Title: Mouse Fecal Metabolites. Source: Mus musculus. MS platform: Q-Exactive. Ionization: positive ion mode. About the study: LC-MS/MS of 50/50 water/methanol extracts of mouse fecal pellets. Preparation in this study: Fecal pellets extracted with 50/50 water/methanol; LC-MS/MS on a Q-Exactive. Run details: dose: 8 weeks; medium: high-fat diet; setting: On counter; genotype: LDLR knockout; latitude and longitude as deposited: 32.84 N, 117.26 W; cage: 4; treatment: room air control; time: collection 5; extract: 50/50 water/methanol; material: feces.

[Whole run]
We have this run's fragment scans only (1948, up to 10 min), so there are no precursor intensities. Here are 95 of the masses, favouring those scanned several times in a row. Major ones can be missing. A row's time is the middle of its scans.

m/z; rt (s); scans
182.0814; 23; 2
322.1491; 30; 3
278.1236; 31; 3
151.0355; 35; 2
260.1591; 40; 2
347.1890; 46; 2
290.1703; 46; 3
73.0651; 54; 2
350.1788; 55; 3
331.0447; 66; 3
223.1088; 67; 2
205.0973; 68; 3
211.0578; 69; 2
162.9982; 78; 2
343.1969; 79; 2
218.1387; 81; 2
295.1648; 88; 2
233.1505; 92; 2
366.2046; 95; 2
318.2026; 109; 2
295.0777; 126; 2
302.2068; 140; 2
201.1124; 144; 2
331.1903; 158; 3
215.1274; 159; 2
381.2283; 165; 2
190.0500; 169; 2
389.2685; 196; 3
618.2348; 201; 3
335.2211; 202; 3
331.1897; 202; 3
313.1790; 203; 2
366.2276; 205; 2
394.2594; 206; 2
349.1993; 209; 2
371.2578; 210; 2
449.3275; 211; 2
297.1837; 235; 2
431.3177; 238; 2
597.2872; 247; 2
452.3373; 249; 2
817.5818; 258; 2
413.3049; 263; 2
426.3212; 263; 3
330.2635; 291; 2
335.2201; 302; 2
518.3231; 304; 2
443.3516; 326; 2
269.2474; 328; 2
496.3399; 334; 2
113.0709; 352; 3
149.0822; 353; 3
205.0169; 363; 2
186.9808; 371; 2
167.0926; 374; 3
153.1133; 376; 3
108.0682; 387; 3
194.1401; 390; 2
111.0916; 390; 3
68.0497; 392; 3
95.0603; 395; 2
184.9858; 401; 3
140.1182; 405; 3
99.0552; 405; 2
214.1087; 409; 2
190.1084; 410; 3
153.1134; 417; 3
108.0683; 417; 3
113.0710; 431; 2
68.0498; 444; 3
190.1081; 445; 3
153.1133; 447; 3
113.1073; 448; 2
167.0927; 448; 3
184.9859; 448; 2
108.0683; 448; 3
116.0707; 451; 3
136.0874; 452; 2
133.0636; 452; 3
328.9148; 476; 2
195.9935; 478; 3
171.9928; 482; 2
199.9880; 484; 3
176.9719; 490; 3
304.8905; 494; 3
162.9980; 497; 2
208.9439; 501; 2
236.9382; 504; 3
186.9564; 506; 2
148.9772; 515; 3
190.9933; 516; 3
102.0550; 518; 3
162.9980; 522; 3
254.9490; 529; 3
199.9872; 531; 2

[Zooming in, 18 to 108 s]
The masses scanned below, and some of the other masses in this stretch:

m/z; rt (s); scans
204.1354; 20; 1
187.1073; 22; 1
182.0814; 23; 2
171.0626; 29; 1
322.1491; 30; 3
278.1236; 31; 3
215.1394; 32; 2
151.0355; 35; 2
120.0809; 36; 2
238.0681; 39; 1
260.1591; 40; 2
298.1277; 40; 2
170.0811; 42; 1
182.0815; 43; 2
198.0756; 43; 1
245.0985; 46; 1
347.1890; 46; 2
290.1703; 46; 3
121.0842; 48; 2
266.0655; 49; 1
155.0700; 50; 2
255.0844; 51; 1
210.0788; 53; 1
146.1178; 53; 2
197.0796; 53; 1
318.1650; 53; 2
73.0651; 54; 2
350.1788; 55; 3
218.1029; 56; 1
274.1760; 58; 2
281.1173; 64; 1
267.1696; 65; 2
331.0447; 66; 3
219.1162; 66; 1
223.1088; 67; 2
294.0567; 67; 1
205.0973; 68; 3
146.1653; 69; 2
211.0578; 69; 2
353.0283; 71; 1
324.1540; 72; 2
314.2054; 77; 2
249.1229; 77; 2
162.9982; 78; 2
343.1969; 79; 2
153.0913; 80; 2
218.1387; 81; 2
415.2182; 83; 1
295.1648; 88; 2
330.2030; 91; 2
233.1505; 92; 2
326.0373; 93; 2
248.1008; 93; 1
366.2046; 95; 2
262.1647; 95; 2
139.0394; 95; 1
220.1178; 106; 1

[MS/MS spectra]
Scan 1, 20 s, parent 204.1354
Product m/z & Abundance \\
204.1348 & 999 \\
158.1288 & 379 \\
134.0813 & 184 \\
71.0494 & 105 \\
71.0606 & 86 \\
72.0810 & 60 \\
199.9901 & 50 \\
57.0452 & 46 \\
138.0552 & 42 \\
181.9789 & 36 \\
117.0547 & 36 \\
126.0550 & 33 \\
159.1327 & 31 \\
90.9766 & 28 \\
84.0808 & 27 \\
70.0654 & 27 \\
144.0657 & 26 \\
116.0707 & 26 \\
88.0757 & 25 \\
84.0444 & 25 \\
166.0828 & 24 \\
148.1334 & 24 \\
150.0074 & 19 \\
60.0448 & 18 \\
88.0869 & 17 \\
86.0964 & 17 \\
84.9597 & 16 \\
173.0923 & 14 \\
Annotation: Likely formula C8H17N3O3 ([M+H]+, ion C8H18N3O3+). (p = 0.95).
Peak assignments:
- 204.1348: C8H18N3O3+ precursor
- 158.1288: C7H16N3O+ (CH2O2 lost)
- 148.1334: C7H18NO2+ (CN2O lost)
- 144.0657: C6H10NO3+ (C2H8N2 lost)
- 134.0813: C5H12NO3+ (C3H6N2 lost)
- 126.0550: C6H8NO2+
- 117.0547: C5H9O3+ (C3H9N3 lost)
- 116.0707: C5H10NO2+ (C3H8N2O lost)
- 88.0869: C3H10N3+
- 88.0757: C4H10NO+
- 86.0964: C5H12N+
- 84.0808: C5H10N+
- 84.0444: C4H6NO+
- 72.0810: C4H10N+
- 71.0606: C3H7N2+
- 71.0494: C4H7O+
- 70.0654: C4H8N+
- 60.0448: C2H6NO+
- 57.0452: C2H5N2+
Ranked candidates for C8H17N3O3 [M+H]+:
- CN=C(NC)NCCCC(O)C(=O)O (in silico) (0.20)
- other (0.80)

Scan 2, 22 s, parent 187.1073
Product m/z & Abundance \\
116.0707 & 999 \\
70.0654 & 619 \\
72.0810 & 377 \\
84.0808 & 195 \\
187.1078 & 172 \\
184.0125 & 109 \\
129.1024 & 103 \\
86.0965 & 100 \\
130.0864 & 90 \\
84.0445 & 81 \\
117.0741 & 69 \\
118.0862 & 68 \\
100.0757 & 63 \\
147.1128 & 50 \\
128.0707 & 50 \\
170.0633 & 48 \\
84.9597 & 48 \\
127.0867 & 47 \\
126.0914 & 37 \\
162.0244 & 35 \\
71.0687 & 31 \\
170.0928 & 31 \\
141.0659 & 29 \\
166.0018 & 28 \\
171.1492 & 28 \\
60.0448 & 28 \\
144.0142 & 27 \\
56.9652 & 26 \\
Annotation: [M+H]+ of C8H14N2O3; probably Alanyl-proline, CC(N)C(=O)N1CCCC1C(=O)O or a near isomer. (p = 0.73). Likely class: Carboxylic acids and derivatives.
Peak assignments:
- 187.1078: C8H15N2O3+ precursor
- 130.0864: C6H12NO2+ (C2H3NO lost)
- 129.1024: C6H13N2O+ (C2H2O2 lost)
- 128.0707: C6H10NO2+ (C2H5NO lost)
- 127.0867: C6H11N2O+ (C2H4O2 lost)
- 118.0862: C5H12NO2+ (C3H3NO lost)
- 116.0707: C5H10NO2+ (C3H5NO lost)
- 100.0757: C5H10NO+ (C3H5NO2 lost)
- 86.0965: C5H12N+
- 84.0808: C5H10N+
- 84.0445: C4H6NO+
- 72.0810: C4H10N+
- 70.0654: C4H8N+

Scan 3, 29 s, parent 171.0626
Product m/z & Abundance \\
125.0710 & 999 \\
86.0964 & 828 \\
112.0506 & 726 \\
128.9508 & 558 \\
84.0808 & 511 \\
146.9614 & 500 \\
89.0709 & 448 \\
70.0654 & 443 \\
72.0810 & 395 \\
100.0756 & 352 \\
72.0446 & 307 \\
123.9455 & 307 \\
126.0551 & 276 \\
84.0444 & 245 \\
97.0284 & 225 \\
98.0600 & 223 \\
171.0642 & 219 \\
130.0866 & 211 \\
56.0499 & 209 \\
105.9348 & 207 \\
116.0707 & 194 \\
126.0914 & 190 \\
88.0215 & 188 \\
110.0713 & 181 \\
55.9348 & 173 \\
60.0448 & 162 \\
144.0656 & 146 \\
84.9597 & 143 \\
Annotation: Low-mass fragments fit 89.0709 C3H9N2O+.

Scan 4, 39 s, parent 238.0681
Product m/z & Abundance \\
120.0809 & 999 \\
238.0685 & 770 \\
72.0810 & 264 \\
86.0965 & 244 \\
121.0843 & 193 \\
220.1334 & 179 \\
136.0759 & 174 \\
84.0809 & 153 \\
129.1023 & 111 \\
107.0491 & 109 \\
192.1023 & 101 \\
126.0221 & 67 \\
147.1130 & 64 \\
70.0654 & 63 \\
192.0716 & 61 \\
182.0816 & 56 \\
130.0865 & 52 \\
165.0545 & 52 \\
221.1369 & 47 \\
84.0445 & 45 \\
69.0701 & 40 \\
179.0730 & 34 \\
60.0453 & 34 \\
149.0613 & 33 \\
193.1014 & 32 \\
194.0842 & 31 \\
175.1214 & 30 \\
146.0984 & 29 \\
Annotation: The ion is C9H13NNaO5+. Another ion of the same compound would help confirm this. (p = 0.92).
Peak assignments:
- 238.0685: C9H13NNaO5+ precursor
- 165.0545: C9H9O3+
- 136.0759: C8H10NO+
- 130.0865: C6H12NO2+
- 120.0809: C8H10N+
- 107.0491: C7H7O+
- 86.0965: C5H12N+
- 84.0809: C5H10N+
- 84.0445: C4H6NO+
- 72.0810: C4H10N+
- 70.0654: C4H8N+
- 69.0701: C5H9+

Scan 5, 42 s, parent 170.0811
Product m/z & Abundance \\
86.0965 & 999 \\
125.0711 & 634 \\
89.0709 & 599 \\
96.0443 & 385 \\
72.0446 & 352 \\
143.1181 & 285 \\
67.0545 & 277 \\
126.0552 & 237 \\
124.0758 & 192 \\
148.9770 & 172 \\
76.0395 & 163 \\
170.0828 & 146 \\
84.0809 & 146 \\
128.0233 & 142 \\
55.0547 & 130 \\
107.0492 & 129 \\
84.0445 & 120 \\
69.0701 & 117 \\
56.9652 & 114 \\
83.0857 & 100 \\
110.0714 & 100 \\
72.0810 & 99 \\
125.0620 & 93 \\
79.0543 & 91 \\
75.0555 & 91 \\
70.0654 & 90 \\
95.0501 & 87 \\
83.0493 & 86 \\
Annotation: The ion is C8H12NO3+. (p = 1.00).
Peak assignments:
- 170.0828: C8H12NO3+ precursor
- 126.0552: C6H8NO2+ (C2H4O lost)
- 124.0758: C7H10NO+ (CH2O2 lost)
- 107.0492: C7H7O+ (CH5NO2 lost)
- 96.0443: C5H6NO+ (C3H6O2 lost)
- 95.0501: C6H7O+ (C2H5NO2 lost)
- 86.0965: C5H12N+ (C3O3 lost)
- 84.0809: C5H10N+ (C3H2O3 lost)
- 84.0445: C4H6NO+ (C4H6O2 lost)
- 83.0857: C6H11+ (C2HNO3 lost)
- 83.0493: C5H7O+ (C3H5NO2 lost)
- 79.0543: C6H7+ (C2H5NO3 lost)
- 76.0395: C2H6NO2+ (C6H6O lost)
- 72.0810: C4H10N+ (C4H2O3 lost)
- 72.0446: C3H6NO+ (C5H6O2 lost)
- 70.0654: C4H8N+
- 69.0701: C5H9+
- 67.0545: C5H7+
- 55.0547: C4H7+

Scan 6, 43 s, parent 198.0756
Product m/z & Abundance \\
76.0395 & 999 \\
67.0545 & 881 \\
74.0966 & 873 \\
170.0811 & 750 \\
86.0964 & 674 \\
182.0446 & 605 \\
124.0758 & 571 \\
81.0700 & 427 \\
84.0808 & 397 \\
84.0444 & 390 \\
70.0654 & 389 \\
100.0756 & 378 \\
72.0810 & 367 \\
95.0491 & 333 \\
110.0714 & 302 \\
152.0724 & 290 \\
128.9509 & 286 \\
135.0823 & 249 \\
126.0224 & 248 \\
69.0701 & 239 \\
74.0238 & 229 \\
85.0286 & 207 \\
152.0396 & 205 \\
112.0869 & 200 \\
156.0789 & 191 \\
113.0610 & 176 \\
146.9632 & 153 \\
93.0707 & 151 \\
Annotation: The ion is C9H12NO4+. (p = 0.97).
Peak assignments:
- 182.0446: C8H8NO4+ (CH4 lost)
- 170.0811: C8H12NO3+ (CO lost)
- 124.0758: C7H10NO+ (C2H2O3 lost)
- 100.0756: C5H10NO+ (C4H2O3 lost)
- 95.0491: C6H7O+
- 93.0707: C7H9+
- 85.0286: C4H5O2+
- 84.0808: C5H10N+
- 84.0444: C4H6NO+
- 81.0700: C6H9+
- 76.0395: C2H6NO2+
- 74.0238: C2H4NO2+
- 70.0654: C4H8N+
- 69.0701: C5H9+
- 67.0545: C5H7+

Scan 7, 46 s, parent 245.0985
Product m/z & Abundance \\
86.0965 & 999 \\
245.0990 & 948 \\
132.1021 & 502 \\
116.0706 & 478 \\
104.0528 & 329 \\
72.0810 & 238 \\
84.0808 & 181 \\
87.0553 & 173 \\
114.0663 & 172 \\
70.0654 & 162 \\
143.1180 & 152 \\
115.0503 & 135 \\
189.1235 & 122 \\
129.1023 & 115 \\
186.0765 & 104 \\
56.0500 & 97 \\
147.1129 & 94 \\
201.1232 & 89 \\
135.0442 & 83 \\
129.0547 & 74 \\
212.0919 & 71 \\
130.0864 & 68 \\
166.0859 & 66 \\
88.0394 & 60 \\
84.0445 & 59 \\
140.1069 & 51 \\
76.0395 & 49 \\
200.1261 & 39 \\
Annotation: Unassigned.

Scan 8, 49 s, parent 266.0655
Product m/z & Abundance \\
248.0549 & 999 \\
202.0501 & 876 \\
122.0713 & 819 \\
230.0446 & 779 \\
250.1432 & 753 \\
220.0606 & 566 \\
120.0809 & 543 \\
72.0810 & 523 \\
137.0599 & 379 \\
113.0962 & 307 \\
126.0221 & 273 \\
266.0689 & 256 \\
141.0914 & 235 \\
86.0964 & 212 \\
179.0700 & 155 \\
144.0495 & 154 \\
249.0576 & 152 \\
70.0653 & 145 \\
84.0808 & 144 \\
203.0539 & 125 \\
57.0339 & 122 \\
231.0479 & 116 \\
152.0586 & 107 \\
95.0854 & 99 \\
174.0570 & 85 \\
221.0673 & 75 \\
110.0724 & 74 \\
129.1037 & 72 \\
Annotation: The ion is C12H12NO6+. (p = 0.99).
Peak assignments:
- 266.0689: C12H12NO6+ precursor
- 248.0549: C12H10NO5+ (H2O lost)
- 230.0446: C12H8NO4+ (2 H2O lost)
- 220.0606: C11H10NO4+ (CH2O2 lost)
- 202.0501: C11H8NO3+ (CH2O2 + H2O lost)
- 179.0700: C10H11O3+ (C2HNO3 lost)
- 137.0599: C8H9O2+
- 120.0809: C8H10N+
- 70.0653: C4H8N+
- 57.0339: C3H5O+

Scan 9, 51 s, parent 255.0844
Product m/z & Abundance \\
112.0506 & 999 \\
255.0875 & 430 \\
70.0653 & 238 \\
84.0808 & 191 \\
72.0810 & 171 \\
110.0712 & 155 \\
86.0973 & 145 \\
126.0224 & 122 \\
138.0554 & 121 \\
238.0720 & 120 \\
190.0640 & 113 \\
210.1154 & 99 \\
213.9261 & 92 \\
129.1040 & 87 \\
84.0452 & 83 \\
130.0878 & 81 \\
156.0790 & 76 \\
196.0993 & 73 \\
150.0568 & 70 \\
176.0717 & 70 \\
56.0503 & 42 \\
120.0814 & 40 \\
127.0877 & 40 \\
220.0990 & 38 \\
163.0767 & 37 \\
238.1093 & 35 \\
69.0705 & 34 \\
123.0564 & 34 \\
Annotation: Low-mass fragments fit 138.0554 C7H8NO2+, 84.0808 C5H10N+, 84.0452 C4H6NO+, 72.0810 C4H10N+, 70.0653 C4H8N+.

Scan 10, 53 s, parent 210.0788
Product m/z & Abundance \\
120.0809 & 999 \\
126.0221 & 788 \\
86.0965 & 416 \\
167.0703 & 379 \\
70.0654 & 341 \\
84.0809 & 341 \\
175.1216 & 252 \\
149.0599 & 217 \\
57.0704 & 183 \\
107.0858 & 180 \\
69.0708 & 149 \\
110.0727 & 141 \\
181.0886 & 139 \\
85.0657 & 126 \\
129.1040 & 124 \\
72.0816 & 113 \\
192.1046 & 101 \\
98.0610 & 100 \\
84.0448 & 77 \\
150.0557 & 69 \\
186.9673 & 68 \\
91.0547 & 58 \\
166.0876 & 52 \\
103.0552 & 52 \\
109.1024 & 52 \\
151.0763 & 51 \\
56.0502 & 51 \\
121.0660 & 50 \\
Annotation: Likely formula C7H15NO4S ([M+H]+, ion C7H16NO4S+). A better scan would help confirm this. (p = 0.86).
Peak assignments:
- 126.0221: C2H8NO3S+ (C5H8O lost)
- 98.0610: C5H8NO+
- 91.0547: C7H7+
- 86.0965: C5H12N+
- 85.0657: C5H9O+
- 84.0809: C5H10N+
- 84.0448: C4H6NO+
- 72.0816: C4H10N+
- 70.0654: C4H8N+
- 69.0708: C5H9+
- 57.0704: C4H9+
- 56.0502: C3H6N+
Ranked candidates for C7H15NO4S [M+H]+:
- Tau-C5:0, CCCCC(=O)NCCS(=O)(=O)O (in silico) (0.07)
- CC(C)CC(=O)NCCS(=O)(=O)O (in silico) (0.04)
- other (0.89)

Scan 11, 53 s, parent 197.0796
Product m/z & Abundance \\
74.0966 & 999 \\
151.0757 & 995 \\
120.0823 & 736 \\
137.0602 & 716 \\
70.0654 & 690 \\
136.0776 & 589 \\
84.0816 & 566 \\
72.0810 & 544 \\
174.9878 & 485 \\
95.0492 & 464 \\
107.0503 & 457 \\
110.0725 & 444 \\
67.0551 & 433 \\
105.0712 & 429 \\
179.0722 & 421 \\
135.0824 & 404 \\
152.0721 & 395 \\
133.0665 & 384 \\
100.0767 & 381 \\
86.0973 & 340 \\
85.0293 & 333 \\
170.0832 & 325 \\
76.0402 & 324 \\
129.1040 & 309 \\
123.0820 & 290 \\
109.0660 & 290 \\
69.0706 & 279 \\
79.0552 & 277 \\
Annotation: Low-mass fragments fit 85.0293 C4H5O2+, 76.0402 C2H6NO2+, 69.0706 C5H9+, 67.0551 C5H7+.

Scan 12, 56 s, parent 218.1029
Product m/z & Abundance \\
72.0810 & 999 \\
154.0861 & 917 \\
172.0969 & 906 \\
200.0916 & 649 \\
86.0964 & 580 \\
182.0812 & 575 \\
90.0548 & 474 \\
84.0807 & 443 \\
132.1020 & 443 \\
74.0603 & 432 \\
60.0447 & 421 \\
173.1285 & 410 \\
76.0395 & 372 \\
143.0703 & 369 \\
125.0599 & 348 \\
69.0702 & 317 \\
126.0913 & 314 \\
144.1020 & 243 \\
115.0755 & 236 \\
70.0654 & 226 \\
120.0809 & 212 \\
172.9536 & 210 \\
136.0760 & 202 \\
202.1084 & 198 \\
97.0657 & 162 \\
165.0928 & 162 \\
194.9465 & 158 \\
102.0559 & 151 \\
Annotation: Likely formula C9H15NO5 ([M+H]+, ion C9H16NO5+). (p = 0.77).
Peak assignments:
- 200.0916: C9H14NO4+ (H2O lost)
- 182.0812: C9H12NO3+ (2 H2O lost)
- 172.0969: C8H14NO3+ (CH2O2 lost)
- 154.0861: C8H12NO2+ (CH2O2 + H2O lost)
- 144.1020: C7H14NO2+ (C2H2O3 lost)
- 143.0703: C7H11O3+ (C2H5NO2 lost)
- 136.0760: C8H10NO+
- 132.1020: C6H14NO2+ (C3H2O3 lost)
- 126.0913: C7H12NO+ (C2H4O4 lost)
- 125.0599: C7H9O2+ (C2H7NO3 lost)
- 120.0809: C8H10N+
- 115.0755: C6H11O2+
- 102.0559: C4H8NO2+
- 97.0657: C6H9O+
- 90.0548: C3H8NO2+
- 86.0964: C5H12N+
- 84.0807: C5H10N+
- 76.0395: C2H6NO2+
- 74.0603: C3H8NO+
- 72.0810: C4H10N+
- 70.0654: C4H8N+
- 69.0702: C5H9+
- 60.0447: C2H6NO+

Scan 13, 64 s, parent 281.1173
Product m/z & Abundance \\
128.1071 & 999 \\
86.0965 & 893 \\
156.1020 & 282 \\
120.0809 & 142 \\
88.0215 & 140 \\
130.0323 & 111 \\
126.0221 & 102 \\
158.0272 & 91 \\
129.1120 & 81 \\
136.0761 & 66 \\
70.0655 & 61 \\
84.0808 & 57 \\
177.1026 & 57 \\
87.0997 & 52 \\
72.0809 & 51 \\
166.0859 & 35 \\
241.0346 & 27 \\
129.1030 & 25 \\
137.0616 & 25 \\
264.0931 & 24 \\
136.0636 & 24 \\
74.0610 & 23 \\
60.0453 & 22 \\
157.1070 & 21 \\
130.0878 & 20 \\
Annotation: Likely formula C10H20N2O5S ([M+H]+, ion C10H21N2O5S+). (p = 0.76).
Peak assignments:
- 177.1026: C10H13N2O+
- 156.1020: C8H14NO2+
- 136.0761: C8H10NO+
- 130.0323: C5H8NOS+
- 128.1071: C7H14NO+
- 126.0221: C2H8NO3S+
- 120.0809: C8H10N+
- 88.0215: C3H6NS+
- 86.0965: C5H12N+
- 84.0808: C5H10N+
- 72.0809: C4H10N+
- 70.0655: C4H8N+

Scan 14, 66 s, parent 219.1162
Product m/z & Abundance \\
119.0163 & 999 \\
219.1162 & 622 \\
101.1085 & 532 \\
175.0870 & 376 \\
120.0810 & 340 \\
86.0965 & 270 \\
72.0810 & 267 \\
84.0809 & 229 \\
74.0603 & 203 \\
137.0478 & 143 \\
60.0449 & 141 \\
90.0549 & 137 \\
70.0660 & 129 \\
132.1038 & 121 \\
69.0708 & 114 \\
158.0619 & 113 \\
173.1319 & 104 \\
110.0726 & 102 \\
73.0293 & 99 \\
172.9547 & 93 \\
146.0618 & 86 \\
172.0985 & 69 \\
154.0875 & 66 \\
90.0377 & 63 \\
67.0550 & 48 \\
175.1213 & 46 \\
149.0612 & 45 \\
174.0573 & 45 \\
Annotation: Low-mass fragments fit 101.1085 C5H13N2+, 90.0549 C3H8NO2+, 86.0965 C5H12N+, 84.0809 C5H10N+, 74.0603 C3H8NO+, 73.0293 C3H5O2+, 72.0810 C4H10N+, 70.0660 C4H8N+, 69.0708 C5H9+, 60.0449 C2H6NO+.

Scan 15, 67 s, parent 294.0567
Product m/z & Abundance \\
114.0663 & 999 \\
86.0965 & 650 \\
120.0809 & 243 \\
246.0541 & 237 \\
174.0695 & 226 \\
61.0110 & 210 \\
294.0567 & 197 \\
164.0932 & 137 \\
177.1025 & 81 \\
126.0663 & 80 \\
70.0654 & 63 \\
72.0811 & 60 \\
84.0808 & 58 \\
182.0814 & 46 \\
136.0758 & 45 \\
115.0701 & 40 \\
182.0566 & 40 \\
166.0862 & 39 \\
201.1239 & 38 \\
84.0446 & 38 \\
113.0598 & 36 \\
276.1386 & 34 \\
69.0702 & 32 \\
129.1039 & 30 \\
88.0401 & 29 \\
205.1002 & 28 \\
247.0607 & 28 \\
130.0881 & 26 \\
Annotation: Precursor loses CH4S to 246.0541. Low-mass fragments fit 86.0965 C5H12N+, 84.0808 C5H10N+, 72.0811 C4H10N+, 70.0654 C4H8N+.

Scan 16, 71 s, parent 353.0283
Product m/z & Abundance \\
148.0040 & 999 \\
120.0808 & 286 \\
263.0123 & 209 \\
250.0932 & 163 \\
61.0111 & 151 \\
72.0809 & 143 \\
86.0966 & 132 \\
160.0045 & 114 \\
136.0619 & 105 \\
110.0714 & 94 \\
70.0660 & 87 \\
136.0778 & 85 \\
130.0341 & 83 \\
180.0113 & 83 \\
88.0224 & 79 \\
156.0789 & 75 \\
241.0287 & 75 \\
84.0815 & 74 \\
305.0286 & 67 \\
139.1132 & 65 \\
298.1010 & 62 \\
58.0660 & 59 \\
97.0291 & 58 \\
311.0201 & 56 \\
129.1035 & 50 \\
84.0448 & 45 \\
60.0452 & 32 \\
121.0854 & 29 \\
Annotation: Low-mass fragments fit 120.0808 C8H10N+, 97.0291 C5H5O2+, 86.0966 C5H12N+, 84.0815 C5H10N+, 72.0809 C4H10N+, 70.0660 C4H8N+, 58.0660 C3H8N+.

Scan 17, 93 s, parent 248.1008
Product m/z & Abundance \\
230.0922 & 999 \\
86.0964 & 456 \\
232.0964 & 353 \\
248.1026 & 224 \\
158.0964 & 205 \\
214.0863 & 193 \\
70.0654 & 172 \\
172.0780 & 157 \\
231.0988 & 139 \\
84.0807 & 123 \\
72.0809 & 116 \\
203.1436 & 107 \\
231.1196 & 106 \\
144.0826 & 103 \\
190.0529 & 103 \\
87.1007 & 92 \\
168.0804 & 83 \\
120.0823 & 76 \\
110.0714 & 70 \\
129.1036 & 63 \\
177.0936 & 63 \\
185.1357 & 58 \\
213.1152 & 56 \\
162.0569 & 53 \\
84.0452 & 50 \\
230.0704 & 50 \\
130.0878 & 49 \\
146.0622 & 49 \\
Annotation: Tentative composition C12H14N3O3+. (p = 0.76).
Peak assignments:
- 248.1026: C12H14N3O3+ precursor
- 231.0988: C12H13N3O2+•
- 230.0922: C12H12N3O2+ (H2O lost)
- 158.0964: C11H12N+ (CH2N2O3 lost)
- 110.0714: C5H8N3+
- 84.0807: C5H10N+
- 84.0452: C4H6NO+
- 72.0809: C4H10N+
- 70.0654: C4H8N+

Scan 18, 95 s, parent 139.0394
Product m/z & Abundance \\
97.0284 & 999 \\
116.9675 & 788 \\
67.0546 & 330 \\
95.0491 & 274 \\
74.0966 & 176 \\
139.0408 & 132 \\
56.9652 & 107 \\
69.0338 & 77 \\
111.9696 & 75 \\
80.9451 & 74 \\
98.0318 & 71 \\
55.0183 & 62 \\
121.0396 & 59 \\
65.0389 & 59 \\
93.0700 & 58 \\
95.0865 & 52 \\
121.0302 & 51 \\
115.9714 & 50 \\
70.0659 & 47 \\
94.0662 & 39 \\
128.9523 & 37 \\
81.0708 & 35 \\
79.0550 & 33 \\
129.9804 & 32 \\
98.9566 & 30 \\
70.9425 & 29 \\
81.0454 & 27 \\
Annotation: The ion is C7H7O3+. (p = 0.98).
Peak assignments:
- 97.0284: C5H5O2+ (C2H2O lost)
- 95.0491: C6H7O+ (CO2 lost)
- 69.0338: C4H5O+ (C3H2O2 lost)
- 67.0546: C5H7+ (C2O3 lost)
- 65.0389: C5H5+ (C2H2O3 lost)
- 55.0183: C3H3O+ (C4H4O2 lost)

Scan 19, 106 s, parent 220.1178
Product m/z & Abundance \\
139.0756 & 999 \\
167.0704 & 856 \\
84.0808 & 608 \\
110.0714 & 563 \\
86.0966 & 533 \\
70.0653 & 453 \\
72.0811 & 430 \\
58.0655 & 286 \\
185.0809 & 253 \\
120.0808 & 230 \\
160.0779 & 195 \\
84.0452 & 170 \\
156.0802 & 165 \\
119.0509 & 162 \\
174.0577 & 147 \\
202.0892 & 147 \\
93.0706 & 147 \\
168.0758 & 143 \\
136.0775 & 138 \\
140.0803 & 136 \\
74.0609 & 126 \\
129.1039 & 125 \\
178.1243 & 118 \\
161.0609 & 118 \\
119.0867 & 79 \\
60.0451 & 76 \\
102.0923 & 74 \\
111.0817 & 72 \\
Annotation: The ion is C9H18NO5+. (p = 0.99).
Peak assignments:
- 185.0809: C9H13O4+ (H2O + NH3 lost)
- 167.0704: C9H11O3+ (2 H2O + NH3 lost)
- 139.0756: C8H11O2+
- 93.0706: C7H9+

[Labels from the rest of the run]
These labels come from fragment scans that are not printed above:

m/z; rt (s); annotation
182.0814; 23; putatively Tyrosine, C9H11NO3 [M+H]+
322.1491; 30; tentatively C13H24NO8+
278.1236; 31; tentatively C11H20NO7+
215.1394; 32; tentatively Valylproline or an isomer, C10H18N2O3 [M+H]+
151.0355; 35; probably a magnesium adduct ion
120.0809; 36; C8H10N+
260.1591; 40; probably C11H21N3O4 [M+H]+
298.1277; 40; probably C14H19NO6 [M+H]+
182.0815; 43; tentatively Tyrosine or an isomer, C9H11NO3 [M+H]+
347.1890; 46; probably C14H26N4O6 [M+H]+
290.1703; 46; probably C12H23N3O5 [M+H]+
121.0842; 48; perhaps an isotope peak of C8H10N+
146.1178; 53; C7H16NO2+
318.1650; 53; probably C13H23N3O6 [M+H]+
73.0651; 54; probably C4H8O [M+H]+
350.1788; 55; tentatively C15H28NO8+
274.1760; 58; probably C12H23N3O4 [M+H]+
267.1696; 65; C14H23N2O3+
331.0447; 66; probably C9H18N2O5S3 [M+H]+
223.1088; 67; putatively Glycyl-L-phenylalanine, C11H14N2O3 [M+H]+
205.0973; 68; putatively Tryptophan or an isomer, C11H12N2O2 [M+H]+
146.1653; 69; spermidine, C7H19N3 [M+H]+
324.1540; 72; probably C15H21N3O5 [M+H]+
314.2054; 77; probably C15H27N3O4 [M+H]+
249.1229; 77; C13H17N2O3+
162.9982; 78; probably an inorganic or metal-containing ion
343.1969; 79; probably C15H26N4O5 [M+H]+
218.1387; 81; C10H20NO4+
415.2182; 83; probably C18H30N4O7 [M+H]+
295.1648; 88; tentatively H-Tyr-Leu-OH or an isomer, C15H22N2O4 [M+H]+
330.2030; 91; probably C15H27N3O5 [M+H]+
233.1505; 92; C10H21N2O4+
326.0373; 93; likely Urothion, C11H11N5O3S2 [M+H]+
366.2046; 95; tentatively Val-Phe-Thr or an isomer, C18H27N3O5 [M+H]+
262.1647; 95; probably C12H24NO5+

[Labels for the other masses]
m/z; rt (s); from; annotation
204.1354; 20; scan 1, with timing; probably [M+NH4]+ of the molecule that gives 187.1073 (likely Alanyl-proline or an isomer)
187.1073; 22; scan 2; likely Alanyl-proline or an isomer, C8H14N2O3 [M+H]+
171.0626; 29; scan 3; unassigned
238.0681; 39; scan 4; probably C9H13NNaO5+
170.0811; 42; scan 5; C8H12NO3+
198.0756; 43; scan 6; C9H12NO4+
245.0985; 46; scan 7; unassigned
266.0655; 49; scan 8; C12H12NO6+
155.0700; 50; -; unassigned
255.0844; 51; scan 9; unassigned
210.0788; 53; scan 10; probably C7H15NO4S [M+H]+
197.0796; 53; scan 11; unassigned
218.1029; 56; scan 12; probably C9H15NO5 [M+H]+
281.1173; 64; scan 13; probably C10H20N2O5S [M+H]+
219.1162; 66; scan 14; unassigned
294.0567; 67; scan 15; unassigned
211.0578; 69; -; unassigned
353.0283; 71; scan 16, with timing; probably [M+Na]+ of the molecule that gives 331.0447 (C9H18N2O5S3)
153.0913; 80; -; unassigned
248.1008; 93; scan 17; tentatively C12H14N3O3+
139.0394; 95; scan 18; C7H7O3+
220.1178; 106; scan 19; C9H18NO5+

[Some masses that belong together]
- At 22 s, 2 masses probably come from one molecule, likely Alanyl-proline or an isomer (C8H14N2O3): 187.1073 [M+H]+ and 204.1354 [M+NH4]+.
- At 66 s, 2 masses probably come from one molecule, C9H18N2O5S3: 331.0447 [M+H]+ and 353.0283 [M+Na]+.